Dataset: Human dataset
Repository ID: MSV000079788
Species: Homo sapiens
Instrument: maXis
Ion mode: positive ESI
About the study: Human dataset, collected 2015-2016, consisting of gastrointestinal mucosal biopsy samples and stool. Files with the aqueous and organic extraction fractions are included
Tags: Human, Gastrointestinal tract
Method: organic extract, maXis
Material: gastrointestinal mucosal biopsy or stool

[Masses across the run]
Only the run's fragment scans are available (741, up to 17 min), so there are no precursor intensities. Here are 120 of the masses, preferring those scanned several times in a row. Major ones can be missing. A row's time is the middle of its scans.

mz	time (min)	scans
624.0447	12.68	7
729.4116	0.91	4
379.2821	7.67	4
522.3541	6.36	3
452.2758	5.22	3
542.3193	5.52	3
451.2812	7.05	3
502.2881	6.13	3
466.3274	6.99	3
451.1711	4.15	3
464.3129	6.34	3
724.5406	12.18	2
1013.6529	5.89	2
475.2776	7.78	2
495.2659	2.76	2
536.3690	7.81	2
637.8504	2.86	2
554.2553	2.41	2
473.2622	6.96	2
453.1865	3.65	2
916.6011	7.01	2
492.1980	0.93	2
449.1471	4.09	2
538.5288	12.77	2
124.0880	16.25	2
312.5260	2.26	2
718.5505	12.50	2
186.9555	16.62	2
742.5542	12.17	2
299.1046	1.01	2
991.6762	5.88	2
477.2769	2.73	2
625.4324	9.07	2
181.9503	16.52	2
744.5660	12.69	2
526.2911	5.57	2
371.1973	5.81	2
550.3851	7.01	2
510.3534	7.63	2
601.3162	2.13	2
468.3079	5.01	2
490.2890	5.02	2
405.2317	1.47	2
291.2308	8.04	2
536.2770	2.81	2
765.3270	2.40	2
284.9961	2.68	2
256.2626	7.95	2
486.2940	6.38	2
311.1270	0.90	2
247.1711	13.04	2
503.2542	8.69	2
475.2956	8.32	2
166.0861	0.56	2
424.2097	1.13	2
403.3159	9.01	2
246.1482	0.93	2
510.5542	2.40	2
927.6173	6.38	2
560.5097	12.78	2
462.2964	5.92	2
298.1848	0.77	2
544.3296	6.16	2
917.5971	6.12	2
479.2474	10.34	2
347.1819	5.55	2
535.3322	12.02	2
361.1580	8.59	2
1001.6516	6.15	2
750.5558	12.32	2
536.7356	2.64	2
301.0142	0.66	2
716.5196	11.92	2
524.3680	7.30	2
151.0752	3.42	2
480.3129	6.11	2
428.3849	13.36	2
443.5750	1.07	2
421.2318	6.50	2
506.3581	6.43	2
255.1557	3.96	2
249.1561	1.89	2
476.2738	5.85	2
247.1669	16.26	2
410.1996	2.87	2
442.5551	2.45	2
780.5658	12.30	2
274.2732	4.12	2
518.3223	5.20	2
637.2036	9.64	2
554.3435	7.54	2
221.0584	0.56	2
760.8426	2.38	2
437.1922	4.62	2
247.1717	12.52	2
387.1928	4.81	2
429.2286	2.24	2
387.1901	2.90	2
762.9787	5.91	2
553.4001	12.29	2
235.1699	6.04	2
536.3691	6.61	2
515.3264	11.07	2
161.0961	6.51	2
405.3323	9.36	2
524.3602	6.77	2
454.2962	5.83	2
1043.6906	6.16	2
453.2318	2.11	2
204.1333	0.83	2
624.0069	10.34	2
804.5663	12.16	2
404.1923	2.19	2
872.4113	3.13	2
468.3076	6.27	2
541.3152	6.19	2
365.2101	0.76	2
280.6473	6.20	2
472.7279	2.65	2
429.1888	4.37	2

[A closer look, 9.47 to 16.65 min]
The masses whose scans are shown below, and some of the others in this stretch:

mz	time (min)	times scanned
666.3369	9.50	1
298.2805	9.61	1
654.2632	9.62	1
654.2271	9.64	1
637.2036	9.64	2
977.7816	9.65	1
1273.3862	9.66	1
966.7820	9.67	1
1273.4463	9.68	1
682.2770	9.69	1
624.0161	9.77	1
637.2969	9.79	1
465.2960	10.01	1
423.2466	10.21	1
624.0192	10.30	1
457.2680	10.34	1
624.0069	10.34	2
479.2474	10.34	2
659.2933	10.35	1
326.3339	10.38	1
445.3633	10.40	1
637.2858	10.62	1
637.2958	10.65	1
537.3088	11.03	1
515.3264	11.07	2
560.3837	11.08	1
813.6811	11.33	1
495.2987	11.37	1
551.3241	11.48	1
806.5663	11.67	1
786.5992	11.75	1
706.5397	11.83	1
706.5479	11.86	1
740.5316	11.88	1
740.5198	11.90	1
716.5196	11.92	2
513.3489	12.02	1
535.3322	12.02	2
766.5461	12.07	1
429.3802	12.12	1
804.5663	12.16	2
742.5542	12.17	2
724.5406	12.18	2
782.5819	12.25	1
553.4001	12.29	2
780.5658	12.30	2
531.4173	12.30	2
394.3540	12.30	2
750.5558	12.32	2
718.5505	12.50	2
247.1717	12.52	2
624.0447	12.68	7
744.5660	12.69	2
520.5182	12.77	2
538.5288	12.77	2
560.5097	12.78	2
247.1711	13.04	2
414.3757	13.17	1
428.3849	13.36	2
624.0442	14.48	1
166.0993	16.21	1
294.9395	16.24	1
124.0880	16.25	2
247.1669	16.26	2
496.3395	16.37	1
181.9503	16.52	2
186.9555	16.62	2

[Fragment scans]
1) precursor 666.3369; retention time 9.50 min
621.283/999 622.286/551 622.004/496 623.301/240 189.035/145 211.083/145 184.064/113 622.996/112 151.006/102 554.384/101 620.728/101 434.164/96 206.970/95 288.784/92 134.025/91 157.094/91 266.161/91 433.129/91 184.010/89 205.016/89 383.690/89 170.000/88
Losses from the precursor: C2H7N to 621.283. Formula: undetermined. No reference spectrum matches.

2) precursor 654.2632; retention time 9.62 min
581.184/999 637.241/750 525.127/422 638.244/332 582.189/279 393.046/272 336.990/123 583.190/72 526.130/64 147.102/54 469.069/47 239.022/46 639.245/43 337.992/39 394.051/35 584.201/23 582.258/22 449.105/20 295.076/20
Losses from the precursor: NH3 to 637.241. Small ions: 147.102 C7H15O3+. Formula: undetermined. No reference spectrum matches.

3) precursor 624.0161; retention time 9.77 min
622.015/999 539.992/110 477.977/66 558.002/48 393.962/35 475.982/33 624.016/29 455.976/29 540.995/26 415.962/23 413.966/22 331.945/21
Likely inorganic or metal-containing ion.

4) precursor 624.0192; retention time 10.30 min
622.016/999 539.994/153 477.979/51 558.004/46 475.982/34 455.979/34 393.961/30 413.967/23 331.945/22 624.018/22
Likely inorganic or metal-containing ion.

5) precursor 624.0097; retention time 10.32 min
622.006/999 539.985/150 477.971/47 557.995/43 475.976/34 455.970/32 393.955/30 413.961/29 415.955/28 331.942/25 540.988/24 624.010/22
Likely inorganic or metal-containing ion.

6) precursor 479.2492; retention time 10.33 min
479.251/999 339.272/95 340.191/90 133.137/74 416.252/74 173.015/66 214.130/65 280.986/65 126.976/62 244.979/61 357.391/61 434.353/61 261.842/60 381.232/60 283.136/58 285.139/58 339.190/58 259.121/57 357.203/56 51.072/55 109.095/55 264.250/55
Tentative composition C26H36N2NaO5+. This ion alone may not settle the call.

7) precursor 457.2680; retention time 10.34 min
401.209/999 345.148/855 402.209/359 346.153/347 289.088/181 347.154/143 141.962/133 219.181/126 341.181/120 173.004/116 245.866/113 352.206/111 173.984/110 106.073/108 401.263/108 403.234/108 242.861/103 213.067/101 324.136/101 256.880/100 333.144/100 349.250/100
Tentative composition C26H37N2O5+. This scan alone may not settle the call.

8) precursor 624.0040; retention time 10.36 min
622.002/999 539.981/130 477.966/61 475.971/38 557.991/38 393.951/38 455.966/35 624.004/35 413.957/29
Likely inorganic or metal-containing ion.

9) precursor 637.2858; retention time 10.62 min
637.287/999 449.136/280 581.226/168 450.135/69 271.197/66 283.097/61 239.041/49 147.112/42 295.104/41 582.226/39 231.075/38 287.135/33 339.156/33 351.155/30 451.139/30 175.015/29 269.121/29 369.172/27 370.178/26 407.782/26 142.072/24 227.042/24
Losses from the precursor: C4H8 to 581.226. Small ions: 147.112 C6H15N2O2+. Formula: undetermined. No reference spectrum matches.

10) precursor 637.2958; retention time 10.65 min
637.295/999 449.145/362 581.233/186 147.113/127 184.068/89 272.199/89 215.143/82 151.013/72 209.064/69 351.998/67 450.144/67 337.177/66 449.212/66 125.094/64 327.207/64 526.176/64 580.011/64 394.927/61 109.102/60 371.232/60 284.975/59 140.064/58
Losses from the precursor: C4H8 to 581.233. Small ions: 109.102 C8H13+. Formula: undetermined. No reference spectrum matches.

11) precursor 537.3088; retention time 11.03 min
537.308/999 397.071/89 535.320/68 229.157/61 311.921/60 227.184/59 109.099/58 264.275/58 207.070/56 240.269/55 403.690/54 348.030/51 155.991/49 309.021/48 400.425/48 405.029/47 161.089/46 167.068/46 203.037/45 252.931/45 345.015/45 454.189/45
Tentative composition C31H47NaO4P+. This ion alone may not settle the call.

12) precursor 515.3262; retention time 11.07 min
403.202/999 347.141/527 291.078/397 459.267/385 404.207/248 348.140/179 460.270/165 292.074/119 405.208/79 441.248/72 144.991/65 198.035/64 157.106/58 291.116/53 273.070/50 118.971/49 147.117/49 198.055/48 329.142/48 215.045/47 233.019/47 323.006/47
C31H48O4P+; most likely C31H47O4P as [M+H]+. No structure assigned.
Possible structures for C31H47O4P [M+H]+ (probability): CC(=O)CP(=O)(Oc1ccc(C(C)(C)C)cc1C(C)(C)C)Oc1ccc(C(C)(C)C)cc1C(C)(C)C (in silico): 0.06; CC(C)(C)c1cc2c(c(C(C)(C)C)c1)OP(=O)(O)Oc1c(cc(C(C)(C)C)cc1C(C)(C)C)CCC2: 0.06; none of these: 0.88
Fragment ions: 147.117 = C11H15+; 291.078 = C15H16O4P+; 291.116 = C16H20O3P+; 347.141 = C19H24O4P+; 403.202 = C23H32O4P+; 459.267 = C27H40O4P+

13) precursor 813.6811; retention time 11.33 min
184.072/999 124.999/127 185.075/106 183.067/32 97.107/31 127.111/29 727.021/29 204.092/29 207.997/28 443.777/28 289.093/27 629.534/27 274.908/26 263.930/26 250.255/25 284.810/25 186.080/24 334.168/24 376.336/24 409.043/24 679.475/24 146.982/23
The ion is C47H94N2O6P+.

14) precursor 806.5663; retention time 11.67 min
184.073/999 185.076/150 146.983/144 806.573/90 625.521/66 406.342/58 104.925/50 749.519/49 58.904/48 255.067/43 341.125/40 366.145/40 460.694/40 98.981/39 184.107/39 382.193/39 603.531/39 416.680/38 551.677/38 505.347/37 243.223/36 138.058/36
Probably PC 38:6, C46H80NO8P, as [M+H]+.
Fragment ions: 184.073 = C5H15NO4P+; 255.067 = C15H11O4+; 806.573 = C46H81NO8P+ (precursor)

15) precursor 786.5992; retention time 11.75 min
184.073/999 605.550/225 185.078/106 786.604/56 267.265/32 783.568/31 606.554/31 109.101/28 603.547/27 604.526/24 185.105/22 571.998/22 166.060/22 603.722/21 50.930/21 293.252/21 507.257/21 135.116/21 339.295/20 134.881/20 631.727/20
[M+H]+ of PC 36:2, C44H84NO8P (rule-based lipid annotation). Sum composition; the individual chains are not resolved.
Fragment ions: 184.073 = C5H15NO4P+; 605.550 = C39H73O4+; 786.604 = C44H85NO8P+ (precursor)

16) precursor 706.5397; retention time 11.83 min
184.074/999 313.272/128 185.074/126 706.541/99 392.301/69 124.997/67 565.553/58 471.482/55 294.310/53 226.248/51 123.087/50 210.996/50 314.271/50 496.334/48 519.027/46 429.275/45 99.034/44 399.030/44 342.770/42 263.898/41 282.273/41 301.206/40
[M+H]+ of PC 30:0, C38H76NO8P (rule-based lipid annotation).
Fragment ions: 184.074 = C5H15NO4P+; 314.271 = C18H36NO3+; 565.553 = C37H73O3+; 706.541 = C38H77NO8P+ (precursor)

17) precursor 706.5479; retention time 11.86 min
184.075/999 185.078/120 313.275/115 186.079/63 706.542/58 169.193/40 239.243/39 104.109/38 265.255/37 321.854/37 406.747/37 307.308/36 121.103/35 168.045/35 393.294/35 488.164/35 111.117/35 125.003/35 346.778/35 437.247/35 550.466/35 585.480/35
Tentative composition C37H77N3O7P+.
Fragment ions: 184.075 = C12H10NO+; 313.275 = C19H37O3+

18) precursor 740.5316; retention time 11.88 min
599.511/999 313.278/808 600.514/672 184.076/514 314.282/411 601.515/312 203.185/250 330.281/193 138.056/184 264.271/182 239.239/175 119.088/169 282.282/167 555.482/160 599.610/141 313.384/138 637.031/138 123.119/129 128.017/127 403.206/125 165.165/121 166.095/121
Small ions: 165.165 C12H21+, 138.056 C7H8NO2+. Formula: undetermined. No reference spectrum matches.

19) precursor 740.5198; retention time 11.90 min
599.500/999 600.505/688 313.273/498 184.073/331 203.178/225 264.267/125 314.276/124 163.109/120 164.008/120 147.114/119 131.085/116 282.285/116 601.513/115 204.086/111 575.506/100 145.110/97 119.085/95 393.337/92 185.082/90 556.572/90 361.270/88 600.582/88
The ion is C41H75NO8P+. Class: Glycerophospholipids.
Fragment ions: 119.085 = C9H11+; 131.085 = C10H11+; 184.073 = C5H15NO4P+; 185.082 = C9H13O4+; 313.273 = C19H37O3+; 393.337 = C25H45O3+; 575.506 = C37H67O4+

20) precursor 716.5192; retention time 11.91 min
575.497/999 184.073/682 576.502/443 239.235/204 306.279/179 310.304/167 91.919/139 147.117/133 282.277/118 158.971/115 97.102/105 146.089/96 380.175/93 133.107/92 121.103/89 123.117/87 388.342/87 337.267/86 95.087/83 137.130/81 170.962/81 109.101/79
The ion is C39H75NO8P+.
Fragment ions: 95.087 = C7H11+; 97.102 = C7H13+; 109.101 = C8H13+; 123.117 = C9H15+; 147.117 = C11H15+; 184.073 = C5H15NO4P+; 306.279 = C20H36NO+; 388.342 = C22H46NO4+

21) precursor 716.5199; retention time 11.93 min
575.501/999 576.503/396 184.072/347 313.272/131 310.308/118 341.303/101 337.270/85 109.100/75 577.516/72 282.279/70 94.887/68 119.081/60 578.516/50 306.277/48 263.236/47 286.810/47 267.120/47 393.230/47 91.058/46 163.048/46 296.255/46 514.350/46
The ion is C39H75NO8P+. This scan alone may not settle the call.

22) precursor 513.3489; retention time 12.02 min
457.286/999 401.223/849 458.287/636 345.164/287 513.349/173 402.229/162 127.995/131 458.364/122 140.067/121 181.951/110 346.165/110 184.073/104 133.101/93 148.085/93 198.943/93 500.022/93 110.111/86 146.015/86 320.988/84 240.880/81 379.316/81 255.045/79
Tentative composition C32H50O3P+.
Possible structures for C32H49O3P [M+H]+ (probability): CC(C)COp1oc2c(C(C)(C)C)cc(C(C)(C)C)cc2c2cc(C(C)(C)C)cc(C(C)(C)C)c2o1: 0.08; CC(C)COp1oc2c(CC(C)C)cc(CC(C)C)cc2c2cc(CC(C)C)cc(CC(C)C)c2o1: 0.04; none of these: 0.88
Fragment ions: 133.101 = C10H13+; 345.164 = C20H26O3P+; 401.223 = C24H34O3P+; 457.286 = C28H42O3P+; 513.349 = C32H50O3P+ (precursor)

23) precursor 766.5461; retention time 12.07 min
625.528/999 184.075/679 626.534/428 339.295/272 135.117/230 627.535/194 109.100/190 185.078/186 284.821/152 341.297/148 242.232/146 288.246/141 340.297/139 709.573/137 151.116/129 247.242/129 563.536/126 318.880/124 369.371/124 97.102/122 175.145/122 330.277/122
Losses from the precursor: C2H8NO4P to 625.528. Small ions: 135.117 C10H15+, 97.102 C7H13+. Formula: undetermined. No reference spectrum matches.

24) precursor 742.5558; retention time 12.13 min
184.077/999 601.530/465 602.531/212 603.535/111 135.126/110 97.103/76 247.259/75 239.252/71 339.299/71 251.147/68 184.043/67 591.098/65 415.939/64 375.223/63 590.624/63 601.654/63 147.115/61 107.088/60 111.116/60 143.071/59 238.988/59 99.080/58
Small ions: 143.071 C7H11O3+, 111.116 C8H15+. Formula: undetermined. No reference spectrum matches.

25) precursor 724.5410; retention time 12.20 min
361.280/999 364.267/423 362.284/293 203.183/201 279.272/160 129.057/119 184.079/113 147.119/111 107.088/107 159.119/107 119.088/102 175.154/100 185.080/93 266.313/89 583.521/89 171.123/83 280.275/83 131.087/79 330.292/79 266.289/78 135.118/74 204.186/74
Small ions: 131.087 C10H11+. Formula: undetermined. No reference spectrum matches.

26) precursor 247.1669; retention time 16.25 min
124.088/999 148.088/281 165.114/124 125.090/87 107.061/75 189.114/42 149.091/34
Tentative composition C12H19N6+.
Fragment ions: 107.061 = C6H7N2+; 124.088 = C6H10N3+; 148.088 = C8H10N3+; 165.114 = C8H13N4+; 189.114 = C10H13N4+

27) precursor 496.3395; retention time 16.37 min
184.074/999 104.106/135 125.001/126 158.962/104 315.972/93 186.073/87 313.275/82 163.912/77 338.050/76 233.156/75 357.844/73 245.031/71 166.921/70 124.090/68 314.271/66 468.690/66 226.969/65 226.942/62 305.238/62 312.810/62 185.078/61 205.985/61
The ion is C24H51NO7P+. Class: Glycerophospholipids.
Fragment ions: 125.001 = C2H6O4P+; 184.074 = C5H15NO4P+; 233.156 = C15H21O2+; 313.275 = C19H37O3+; 314.271 = C18H36NO3+

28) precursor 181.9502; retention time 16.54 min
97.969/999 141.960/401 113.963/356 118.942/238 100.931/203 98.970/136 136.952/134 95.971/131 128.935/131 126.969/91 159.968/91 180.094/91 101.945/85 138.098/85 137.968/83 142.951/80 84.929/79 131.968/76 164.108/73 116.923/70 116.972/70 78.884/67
Likely inorganic or metal-containing ion.

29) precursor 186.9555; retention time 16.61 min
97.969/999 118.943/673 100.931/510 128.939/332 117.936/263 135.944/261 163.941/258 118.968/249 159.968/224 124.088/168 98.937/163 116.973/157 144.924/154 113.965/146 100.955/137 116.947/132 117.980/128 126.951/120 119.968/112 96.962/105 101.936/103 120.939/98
Likely inorganic or metal-containing ion. This scan alone may not settle the call.

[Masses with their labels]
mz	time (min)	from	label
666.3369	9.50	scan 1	unassigned
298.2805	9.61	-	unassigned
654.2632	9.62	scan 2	unassigned
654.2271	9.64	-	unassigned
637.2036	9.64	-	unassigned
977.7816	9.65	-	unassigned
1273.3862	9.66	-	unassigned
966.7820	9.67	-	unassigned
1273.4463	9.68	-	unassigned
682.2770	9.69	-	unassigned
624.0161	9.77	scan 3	probably an inorganic or metal-containing ion
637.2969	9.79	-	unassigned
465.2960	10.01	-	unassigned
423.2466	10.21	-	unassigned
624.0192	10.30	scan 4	probably an inorganic or metal-containing ion
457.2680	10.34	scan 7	tentatively C26H37N2O5+
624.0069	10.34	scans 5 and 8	probably an inorganic or metal-containing ion
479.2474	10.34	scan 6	tentatively C26H36N2NaO5+
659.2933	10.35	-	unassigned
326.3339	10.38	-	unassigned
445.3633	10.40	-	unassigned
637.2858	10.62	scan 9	unassigned
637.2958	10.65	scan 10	unassigned
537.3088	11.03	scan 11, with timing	probably [M+Na]+ of the molecule that gives 515.3264 (C31H47O4P)
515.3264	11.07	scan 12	probably C31H47O4P [M+H]+
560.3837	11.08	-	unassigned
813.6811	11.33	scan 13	probably C47H94N2O6P+
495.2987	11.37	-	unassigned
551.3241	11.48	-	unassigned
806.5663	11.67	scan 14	likely PC 38:6, C46H80NO8P [M+H]+
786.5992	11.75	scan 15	PC 36:2, C44H84NO8P [M+H]+
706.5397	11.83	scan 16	PC 30:0, C38H76NO8P [M+H]+
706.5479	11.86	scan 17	tentatively C37H77N3O7P+
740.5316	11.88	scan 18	unassigned
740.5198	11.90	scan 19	C41H75NO8P+
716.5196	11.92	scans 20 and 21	C39H75NO8P+
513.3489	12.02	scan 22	tentatively C32H50O3P+
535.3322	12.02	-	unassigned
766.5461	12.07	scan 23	unassigned
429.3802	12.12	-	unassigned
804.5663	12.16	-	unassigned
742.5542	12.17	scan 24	unassigned
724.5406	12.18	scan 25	unassigned
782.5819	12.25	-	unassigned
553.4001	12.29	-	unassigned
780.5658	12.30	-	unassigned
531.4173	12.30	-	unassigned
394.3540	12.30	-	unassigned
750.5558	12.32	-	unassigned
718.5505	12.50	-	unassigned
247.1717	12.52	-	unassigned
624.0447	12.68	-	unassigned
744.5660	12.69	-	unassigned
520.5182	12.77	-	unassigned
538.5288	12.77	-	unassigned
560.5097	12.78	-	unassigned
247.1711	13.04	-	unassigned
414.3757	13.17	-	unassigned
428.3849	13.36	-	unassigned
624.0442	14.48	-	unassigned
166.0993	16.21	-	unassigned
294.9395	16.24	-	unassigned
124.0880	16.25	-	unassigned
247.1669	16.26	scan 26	tentatively C12H19N6+
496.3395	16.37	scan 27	C24H51NO7P+
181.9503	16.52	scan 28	probably an inorganic or metal-containing ion
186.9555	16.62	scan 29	probably an inorganic or metal-containing ion

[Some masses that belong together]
- At 11.07 min, 2 masses probably come from one molecule, C31H47O4P: 515.3264 [M+H]+ and 537.3088 [M+Na]+.